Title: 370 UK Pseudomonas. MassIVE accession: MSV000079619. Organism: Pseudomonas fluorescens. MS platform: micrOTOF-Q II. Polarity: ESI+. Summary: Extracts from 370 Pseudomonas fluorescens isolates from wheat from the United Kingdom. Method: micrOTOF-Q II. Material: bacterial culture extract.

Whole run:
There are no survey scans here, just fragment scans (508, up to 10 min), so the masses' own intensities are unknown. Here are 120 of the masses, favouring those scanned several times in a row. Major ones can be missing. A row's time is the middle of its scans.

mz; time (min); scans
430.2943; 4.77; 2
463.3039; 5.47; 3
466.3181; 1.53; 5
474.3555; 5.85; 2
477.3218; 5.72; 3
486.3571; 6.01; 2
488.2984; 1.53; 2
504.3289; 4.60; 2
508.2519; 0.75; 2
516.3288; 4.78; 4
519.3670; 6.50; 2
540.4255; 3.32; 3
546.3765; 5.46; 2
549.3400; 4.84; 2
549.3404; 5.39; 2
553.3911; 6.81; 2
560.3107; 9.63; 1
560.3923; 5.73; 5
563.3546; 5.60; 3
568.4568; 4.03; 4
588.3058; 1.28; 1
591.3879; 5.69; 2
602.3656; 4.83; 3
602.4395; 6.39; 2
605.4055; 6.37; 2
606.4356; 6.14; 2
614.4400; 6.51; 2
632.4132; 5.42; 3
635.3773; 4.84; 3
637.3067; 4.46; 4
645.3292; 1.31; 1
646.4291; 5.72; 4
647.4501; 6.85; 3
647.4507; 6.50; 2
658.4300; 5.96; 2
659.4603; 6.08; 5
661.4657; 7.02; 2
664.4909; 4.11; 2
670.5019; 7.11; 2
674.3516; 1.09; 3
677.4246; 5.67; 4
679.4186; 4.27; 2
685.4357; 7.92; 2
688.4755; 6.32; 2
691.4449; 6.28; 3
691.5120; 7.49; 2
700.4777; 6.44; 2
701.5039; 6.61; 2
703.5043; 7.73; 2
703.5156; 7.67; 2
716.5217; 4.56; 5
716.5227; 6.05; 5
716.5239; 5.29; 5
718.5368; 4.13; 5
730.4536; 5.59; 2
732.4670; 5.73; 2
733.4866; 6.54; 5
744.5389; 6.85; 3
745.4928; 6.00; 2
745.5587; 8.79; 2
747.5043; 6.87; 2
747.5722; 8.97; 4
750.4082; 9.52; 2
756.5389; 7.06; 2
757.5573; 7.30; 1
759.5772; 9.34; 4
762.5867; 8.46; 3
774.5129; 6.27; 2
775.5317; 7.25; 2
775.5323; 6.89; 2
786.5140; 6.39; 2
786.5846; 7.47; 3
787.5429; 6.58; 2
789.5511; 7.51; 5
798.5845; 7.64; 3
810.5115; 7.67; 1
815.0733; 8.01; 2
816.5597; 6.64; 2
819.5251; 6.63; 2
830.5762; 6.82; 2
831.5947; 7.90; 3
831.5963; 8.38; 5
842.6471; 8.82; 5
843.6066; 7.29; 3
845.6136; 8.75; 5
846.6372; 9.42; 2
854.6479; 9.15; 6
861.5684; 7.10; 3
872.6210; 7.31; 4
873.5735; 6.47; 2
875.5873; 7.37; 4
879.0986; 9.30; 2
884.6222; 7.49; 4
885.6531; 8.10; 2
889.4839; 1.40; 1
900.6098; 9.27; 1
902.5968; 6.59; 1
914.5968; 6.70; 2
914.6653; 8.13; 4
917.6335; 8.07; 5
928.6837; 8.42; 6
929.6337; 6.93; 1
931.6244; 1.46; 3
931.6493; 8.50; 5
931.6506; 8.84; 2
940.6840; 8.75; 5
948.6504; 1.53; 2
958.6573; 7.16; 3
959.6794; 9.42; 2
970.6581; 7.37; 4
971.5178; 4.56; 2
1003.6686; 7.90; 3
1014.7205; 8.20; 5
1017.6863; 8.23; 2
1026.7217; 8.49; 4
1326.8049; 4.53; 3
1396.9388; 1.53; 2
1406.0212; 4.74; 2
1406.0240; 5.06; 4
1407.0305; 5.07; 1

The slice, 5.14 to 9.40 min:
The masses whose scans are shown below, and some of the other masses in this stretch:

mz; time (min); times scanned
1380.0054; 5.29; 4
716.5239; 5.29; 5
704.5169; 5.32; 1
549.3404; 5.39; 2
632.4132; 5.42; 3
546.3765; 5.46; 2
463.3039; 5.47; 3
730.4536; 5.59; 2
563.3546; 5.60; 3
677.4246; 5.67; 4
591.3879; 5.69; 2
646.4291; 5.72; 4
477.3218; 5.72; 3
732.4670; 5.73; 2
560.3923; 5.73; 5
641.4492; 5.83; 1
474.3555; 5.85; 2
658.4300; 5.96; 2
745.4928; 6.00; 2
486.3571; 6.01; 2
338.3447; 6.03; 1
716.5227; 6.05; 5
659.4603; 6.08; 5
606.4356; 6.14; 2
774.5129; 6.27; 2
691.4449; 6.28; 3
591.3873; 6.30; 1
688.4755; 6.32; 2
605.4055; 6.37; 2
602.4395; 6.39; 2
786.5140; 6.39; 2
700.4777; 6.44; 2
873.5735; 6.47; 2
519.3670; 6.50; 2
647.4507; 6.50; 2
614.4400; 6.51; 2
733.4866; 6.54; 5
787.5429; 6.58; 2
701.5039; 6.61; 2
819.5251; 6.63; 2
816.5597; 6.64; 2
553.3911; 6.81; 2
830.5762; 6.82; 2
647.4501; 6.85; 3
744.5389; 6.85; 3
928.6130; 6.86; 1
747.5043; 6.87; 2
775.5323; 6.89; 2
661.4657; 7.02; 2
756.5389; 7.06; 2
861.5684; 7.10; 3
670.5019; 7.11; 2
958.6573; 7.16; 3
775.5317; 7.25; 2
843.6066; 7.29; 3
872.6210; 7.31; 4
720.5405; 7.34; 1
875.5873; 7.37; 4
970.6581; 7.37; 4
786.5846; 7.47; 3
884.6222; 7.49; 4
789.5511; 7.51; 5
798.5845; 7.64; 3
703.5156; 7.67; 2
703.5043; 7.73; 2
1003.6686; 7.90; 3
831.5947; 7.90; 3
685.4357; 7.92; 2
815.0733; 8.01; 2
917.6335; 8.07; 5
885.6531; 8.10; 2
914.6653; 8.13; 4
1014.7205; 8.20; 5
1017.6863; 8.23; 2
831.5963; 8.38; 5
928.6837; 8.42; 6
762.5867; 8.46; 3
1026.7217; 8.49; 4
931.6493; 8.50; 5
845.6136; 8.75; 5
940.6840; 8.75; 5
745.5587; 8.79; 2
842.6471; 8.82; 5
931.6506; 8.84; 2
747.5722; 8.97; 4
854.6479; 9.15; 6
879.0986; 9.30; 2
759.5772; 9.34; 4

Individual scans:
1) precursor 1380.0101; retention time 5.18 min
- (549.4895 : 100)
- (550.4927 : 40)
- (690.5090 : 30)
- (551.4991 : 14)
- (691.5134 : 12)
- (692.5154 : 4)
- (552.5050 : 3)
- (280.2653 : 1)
Ion formula probably C74H145N2O16P2+. This ion alone may not settle the call. Much of the strong signal is not assigned to this ion.

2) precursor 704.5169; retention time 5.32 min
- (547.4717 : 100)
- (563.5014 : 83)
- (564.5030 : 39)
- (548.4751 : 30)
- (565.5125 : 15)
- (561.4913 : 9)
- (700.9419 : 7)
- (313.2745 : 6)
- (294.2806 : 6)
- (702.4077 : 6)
Ranked ion formulas (unconfirmed): C38H75NO8P+ 0.10.

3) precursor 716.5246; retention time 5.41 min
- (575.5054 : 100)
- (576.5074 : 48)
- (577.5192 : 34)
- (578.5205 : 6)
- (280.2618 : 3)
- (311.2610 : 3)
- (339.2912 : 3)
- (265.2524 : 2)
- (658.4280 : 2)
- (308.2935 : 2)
Level 3: PE 34:2 | C39H74NO8P | [M+H]+. Sum composition; the individual chains are not resolved.

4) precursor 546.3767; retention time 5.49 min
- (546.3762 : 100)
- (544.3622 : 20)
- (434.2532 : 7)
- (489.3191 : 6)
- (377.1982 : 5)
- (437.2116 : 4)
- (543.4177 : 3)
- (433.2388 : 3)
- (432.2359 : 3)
Ranked ion formulas (unconfirmed): C32H52NO6+ 0.13.

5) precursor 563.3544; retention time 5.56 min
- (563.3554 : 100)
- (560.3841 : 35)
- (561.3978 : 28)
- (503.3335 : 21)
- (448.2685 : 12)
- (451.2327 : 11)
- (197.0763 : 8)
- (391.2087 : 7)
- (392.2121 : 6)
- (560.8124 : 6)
Mass differences fit C2H4O2 to 503.3335. Ion formula probably C30H52NaO8+. This scan alone may not settle the call.

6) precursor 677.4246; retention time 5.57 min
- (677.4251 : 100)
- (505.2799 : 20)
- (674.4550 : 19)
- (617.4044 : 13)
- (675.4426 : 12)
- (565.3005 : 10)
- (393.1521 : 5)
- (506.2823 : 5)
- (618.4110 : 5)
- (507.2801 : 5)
Mass differences fit C2H4O2 to 617.4044. Ion formula probably C36H62NaO10+. (p = 0.66)

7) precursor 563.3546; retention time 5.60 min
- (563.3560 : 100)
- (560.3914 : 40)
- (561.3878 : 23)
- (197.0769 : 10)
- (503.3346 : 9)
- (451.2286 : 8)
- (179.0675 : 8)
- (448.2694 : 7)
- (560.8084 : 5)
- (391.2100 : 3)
Mass differences fit C2H4O2 to 503.3346. Ion formula probably C30H52NaO8+.

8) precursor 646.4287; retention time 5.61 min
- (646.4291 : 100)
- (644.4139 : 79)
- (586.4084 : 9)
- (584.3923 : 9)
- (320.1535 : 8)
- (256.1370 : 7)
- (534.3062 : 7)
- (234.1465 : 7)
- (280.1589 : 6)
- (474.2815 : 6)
Mass differences fit C2H4O2 to 586.4084. Ion formula probably C35H61NNaO8+. This scan alone may not settle the call.

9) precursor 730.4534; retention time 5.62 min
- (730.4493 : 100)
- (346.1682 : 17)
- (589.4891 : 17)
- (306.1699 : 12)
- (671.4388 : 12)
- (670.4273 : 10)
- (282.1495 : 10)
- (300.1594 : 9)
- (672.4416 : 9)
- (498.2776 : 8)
Mass differences fit C2H4O2 to 670.4273. Ranked ion formulas (unconfirmed): C41H64NO10+ 0.15; C39H65NNaO10+ 0.12.

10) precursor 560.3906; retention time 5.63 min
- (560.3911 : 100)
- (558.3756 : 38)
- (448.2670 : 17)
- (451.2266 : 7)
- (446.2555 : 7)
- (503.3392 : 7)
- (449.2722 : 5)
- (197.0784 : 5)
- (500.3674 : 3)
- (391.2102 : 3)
Ion formula probably C31H55NNaO6+. This scan alone may not settle the call.

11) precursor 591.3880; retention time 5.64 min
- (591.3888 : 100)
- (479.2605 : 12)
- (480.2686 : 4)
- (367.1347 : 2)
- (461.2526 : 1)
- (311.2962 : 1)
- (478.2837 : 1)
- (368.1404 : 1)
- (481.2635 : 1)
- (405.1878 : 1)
Ranked ion formulas (unconfirmed): C41H51O3+ 0.10.

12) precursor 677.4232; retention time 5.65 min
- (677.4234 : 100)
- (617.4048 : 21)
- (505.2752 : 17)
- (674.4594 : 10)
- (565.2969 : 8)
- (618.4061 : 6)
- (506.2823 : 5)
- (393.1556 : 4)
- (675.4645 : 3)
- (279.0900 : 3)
Mass differences fit C2H4O2 to 617.4048. Ion formula probably C36H62NaO10+. (p = 0.66)

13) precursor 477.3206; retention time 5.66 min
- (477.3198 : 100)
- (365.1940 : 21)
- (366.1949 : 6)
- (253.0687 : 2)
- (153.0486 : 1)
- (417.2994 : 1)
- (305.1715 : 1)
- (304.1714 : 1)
Ion formula probably C26H46NaO6+. (p = 0.62)

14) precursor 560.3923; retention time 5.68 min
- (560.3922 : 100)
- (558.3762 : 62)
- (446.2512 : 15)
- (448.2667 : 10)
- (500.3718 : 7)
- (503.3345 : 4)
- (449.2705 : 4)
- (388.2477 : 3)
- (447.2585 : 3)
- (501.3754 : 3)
Mass differences fit C2H4O2 to 500.3718. Ion formula probably C31H55NNaO6+. This scan alone may not settle the call.

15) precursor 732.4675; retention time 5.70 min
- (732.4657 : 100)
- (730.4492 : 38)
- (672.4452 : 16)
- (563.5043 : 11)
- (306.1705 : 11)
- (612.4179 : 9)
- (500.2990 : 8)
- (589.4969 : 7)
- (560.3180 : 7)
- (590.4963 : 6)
Mass differences fit C2H4O2 to 672.4452. Ranked ion formulas (unconfirmed): C39H67NNaO10+ 0.10.

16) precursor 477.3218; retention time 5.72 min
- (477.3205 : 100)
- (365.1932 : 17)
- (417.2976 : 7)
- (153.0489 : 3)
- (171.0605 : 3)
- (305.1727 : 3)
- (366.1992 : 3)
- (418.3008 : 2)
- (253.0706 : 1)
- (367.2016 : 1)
Mass differences fit C2H4O2 to 417.2976. Ion formula probably C26H46NaO6+. (p = 0.62)

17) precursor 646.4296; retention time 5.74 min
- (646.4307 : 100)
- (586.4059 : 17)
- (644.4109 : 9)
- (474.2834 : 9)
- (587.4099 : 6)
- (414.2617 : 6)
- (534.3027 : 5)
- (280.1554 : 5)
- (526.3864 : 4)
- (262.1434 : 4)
Mass differences fit C2H4O2 to 586.4059. Ion formula probably C35H61NNaO8+. (p = 0.69)

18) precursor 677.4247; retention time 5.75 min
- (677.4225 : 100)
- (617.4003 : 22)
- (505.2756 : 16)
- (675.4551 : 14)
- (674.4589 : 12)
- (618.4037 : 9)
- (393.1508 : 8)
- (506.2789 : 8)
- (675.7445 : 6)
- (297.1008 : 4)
Mass differences fit C2H4O2 to 617.4003. Ion formula probably C36H62NaO10+. (p = 0.66)

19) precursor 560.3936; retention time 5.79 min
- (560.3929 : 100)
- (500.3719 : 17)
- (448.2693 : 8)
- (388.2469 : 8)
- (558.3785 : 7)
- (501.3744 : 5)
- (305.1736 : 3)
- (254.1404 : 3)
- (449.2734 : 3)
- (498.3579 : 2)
Mass differences fit C2H4O2 to 500.3719. Ion C31H55NNaO6+, likely [M+Na]+ of C31H55NO6; structure open. (p = 0.83)

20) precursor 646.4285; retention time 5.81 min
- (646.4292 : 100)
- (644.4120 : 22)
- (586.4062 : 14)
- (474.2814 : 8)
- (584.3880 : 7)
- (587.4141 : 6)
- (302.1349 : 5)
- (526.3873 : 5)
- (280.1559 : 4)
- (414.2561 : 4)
Mass differences fit C2H4O2 to 586.4062. Ion formula probably C35H61NNaO8+. This scan alone may not settle the call. (p = 0.62)

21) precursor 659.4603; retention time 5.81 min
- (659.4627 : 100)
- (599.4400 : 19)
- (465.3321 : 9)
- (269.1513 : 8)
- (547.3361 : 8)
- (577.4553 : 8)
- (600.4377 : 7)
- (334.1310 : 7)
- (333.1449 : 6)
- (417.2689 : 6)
Mass differences fit C2H4O2 to 599.4400. Ion C36H64N2NaO7+, likely [M+Na]+ of C36H64N2O7; structure open. (p = 0.90)

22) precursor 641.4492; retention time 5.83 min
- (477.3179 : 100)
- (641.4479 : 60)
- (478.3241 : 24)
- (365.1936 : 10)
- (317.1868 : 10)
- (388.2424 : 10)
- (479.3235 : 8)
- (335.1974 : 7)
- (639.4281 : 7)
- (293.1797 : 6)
Ion formula probably C36H62N2NaO6+. This ion alone may not settle the call. (p = 0.73)

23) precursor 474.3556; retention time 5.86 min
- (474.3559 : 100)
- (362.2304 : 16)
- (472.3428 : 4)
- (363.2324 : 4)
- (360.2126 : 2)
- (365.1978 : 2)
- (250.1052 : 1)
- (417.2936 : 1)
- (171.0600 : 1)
Ranked ion formulas (unconfirmed): C24H48N3O6+ 0.12.

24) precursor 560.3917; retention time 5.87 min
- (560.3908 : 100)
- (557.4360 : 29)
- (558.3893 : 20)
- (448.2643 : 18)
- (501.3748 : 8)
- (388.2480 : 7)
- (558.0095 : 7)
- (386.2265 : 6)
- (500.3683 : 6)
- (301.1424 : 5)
Mass differences fit C2H4O2 to 500.3683. Ion formula probably C31H55NNaO6+. This scan alone may not settle the call.

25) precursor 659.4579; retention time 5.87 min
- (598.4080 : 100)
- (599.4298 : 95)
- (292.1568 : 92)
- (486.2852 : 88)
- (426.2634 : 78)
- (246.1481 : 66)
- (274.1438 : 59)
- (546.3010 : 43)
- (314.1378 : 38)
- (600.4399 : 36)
Mass differences fit C2H4O2 to 599.4298. Ion C36H64N2NaO7+, likely [M+Na]+ of C36H64N2O7; structure open. This scan alone may not settle the call. (p = 0.81)

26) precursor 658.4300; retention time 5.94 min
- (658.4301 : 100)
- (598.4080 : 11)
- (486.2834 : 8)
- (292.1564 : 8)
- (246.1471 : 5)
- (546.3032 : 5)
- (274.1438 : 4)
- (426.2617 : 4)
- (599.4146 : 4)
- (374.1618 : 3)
Mass differences fit C2H4O2 to 598.4080. Ranked ion formulas (unconfirmed): C38H60NO8+ 0.11.

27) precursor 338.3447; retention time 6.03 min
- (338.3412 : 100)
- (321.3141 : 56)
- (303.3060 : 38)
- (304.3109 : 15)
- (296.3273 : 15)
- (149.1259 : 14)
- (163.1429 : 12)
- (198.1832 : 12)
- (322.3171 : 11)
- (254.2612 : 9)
[M+H]+ of FA 22:1 amide, C22H43NO. (p = 1.00)

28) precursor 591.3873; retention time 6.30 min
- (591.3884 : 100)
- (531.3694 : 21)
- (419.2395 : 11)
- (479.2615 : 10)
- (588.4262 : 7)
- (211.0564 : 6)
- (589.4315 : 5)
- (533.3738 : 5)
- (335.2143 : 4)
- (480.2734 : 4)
Ion formula probably C32H56NaO8+. This spectrum alone may not be enough to confirm it. (p = 0.52)

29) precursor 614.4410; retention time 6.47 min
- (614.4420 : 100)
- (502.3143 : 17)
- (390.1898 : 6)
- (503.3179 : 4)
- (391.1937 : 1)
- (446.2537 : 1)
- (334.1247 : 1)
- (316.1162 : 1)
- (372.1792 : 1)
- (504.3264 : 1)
Ranked ion formulas (unconfirmed): C30H65NO9P+ 0.14.

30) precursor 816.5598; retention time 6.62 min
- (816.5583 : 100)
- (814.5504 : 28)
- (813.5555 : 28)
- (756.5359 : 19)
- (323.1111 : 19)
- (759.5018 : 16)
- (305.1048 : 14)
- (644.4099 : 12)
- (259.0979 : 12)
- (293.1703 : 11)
Mass differences fit C2H4O2 to 756.5359.

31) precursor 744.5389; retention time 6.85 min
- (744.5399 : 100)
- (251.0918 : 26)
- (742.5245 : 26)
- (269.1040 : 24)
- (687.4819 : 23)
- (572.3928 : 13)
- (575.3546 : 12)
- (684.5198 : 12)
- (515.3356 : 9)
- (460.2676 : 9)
Mass differences fit C2H4O2 to 684.5198. Ranked ion formulas (unconfirmed): C44H74NO8+ 0.11.

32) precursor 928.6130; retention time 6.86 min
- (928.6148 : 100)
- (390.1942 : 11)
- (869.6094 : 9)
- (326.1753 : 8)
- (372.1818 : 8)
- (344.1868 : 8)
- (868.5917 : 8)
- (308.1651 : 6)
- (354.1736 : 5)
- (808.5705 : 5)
Mass differences fit C2H4O2 to 868.5917.

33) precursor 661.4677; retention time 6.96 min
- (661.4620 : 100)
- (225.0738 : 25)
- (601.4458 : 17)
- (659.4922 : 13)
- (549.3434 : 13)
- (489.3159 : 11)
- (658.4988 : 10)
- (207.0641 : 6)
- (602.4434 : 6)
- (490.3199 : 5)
Mass differences fit C2H4O2 to 601.4458. Ion C37H66NaO8+, likely [M+Na]+ of C37H66O8; structure open. (p = 0.84)

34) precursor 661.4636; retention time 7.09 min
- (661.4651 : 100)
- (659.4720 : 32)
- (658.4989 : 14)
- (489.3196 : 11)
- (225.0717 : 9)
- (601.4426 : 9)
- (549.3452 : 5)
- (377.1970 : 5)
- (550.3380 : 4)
Mass differences fit C2H4O2 to 601.4426. Ion formula probably C37H66NaO8+. This scan alone may not settle the call.

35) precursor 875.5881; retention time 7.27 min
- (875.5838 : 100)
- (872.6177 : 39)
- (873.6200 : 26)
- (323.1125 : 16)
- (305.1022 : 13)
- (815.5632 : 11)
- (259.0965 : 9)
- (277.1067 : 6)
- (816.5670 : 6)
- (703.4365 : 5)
Mass differences fit C2H4O2 to 815.5632. Ion formula probably C48H84NaO12+. (p = 0.57)

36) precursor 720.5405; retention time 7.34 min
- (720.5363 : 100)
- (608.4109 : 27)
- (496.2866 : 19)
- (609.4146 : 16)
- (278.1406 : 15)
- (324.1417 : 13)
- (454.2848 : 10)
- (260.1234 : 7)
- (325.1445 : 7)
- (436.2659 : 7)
Ranked ion formulas (unconfirmed): C40H75NNaO8+ 0.09.

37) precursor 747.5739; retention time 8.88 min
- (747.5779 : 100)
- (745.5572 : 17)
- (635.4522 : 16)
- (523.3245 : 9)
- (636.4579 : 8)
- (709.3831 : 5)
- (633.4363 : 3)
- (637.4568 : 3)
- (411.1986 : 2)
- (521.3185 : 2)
Ranked ion formulas (unconfirmed): C52H75O3+ 0.24.

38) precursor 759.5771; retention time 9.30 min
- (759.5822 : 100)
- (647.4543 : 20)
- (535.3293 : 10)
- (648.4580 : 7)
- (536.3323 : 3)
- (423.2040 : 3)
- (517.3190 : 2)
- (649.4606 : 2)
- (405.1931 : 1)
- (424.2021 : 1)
Ranked ion formulas (unconfirmed): C46H79O8+ 0.31.

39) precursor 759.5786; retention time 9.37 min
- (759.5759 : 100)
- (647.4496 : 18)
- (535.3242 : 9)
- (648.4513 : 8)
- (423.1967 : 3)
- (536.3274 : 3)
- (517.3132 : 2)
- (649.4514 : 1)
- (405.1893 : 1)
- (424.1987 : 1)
Ranked ion formulas (unconfirmed): C44H80NaO8+ 0.18.

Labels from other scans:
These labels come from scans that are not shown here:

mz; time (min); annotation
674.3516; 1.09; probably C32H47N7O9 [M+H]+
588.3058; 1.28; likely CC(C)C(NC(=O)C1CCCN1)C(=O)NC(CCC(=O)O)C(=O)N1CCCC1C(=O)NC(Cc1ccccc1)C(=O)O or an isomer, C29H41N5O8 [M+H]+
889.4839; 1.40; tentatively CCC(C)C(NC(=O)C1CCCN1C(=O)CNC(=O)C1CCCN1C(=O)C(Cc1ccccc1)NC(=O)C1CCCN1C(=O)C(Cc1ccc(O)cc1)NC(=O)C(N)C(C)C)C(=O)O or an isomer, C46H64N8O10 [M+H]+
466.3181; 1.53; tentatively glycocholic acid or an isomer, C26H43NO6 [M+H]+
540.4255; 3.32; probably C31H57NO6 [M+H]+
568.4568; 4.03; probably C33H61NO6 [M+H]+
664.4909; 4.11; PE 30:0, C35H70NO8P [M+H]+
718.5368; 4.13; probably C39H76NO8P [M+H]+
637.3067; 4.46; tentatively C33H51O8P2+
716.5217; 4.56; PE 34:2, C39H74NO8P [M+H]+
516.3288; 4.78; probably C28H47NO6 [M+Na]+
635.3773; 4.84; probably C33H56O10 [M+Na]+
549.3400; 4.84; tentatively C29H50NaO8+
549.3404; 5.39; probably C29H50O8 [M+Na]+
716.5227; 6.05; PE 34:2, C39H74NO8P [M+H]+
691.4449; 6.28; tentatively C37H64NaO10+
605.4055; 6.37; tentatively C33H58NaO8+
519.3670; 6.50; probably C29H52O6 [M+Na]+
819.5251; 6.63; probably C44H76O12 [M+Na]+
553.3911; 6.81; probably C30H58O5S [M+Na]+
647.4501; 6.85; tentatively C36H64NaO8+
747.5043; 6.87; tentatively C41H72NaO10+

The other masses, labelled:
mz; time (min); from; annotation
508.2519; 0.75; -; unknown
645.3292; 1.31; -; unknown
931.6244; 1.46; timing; probably [2M+H]+ of the molecule that gives 466.3181 (tentatively glycocholic acid or an isomer)
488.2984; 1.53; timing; probably [M+Na]+ of the molecule that gives 466.3181 (tentatively glycocholic acid or an isomer)
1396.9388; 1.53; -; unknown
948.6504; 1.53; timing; probably [2M+NH4]+ of the molecule that gives 466.3181 (tentatively glycocholic acid or an isomer)
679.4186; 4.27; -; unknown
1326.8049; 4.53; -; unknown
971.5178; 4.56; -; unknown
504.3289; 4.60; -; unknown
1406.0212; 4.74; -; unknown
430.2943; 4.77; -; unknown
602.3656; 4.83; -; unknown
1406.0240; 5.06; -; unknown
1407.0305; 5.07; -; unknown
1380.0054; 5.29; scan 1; tentatively C74H145N2O16P2+ (the spectrum may be mixed)
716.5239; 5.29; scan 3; PE 34:2, C39H74NO8P [M+H]+
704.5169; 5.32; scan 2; unknown
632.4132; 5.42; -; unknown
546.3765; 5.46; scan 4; unknown
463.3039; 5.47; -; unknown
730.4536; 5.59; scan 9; unknown
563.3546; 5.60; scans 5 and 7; tentatively C30H52NaO8+
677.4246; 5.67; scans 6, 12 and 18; tentatively C36H62NaO10+
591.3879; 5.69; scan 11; unknown
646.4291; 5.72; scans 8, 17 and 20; tentatively C35H61NNaO8+
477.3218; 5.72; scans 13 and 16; tentatively C26H46NaO6+
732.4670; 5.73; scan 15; unknown
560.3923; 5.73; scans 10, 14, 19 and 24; probably C31H55NO6 [M+Na]+
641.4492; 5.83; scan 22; tentatively C36H62N2NaO6+
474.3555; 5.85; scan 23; unknown
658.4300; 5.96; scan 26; unknown
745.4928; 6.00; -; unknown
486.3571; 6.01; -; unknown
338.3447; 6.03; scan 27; FA 22:1 amide, C22H43NO [M+H]+, usually a lab contaminant
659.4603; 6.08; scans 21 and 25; probably C36H64N2O7 [M+Na]+
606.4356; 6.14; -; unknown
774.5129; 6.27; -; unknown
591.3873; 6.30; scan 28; tentatively C32H56NaO8+
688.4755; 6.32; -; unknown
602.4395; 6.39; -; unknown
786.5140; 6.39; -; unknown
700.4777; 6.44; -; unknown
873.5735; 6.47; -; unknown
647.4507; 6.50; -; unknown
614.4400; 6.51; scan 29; unknown
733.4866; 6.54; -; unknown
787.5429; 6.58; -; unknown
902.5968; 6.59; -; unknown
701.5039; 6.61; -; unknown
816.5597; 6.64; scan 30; unknown
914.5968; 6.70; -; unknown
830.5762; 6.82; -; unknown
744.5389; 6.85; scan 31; unknown
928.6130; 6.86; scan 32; unknown
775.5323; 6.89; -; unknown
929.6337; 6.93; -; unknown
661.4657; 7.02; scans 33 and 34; probably C37H66O8 [M+Na]+
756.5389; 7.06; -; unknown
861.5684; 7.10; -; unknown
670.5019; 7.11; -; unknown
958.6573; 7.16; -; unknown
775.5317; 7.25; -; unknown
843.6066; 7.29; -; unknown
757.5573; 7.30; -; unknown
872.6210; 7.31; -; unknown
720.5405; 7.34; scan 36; unknown
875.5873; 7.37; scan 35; tentatively C48H84NaO12+
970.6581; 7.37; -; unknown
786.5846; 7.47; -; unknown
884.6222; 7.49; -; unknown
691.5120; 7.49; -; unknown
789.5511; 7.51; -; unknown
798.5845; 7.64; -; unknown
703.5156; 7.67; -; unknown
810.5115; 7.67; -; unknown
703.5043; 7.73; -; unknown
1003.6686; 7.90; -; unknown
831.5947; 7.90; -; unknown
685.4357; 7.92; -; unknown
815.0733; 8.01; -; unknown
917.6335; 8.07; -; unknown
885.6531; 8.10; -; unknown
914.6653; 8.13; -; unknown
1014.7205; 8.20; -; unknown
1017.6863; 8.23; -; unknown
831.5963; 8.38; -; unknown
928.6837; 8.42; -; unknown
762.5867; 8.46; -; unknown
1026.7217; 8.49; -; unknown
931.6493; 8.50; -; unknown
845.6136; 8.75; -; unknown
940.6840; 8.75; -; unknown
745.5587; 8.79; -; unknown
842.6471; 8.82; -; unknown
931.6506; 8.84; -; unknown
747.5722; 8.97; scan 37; unknown
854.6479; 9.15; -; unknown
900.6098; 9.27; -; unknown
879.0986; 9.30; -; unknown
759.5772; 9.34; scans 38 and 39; unknown
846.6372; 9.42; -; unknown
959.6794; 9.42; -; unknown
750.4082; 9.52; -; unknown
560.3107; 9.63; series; probably a PEG-type polymer or detergent, in a series with steps of C2H4O

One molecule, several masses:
- At 1.53 min, 4 masses probably come from one molecule, tentatively glycocholic acid or an isomer (C26H43NO6): 466.3181 [M+H]+, 488.2984 [M+Na]+, 931.6244 [2M+H]+ and 948.6504 [2M+NH4]+.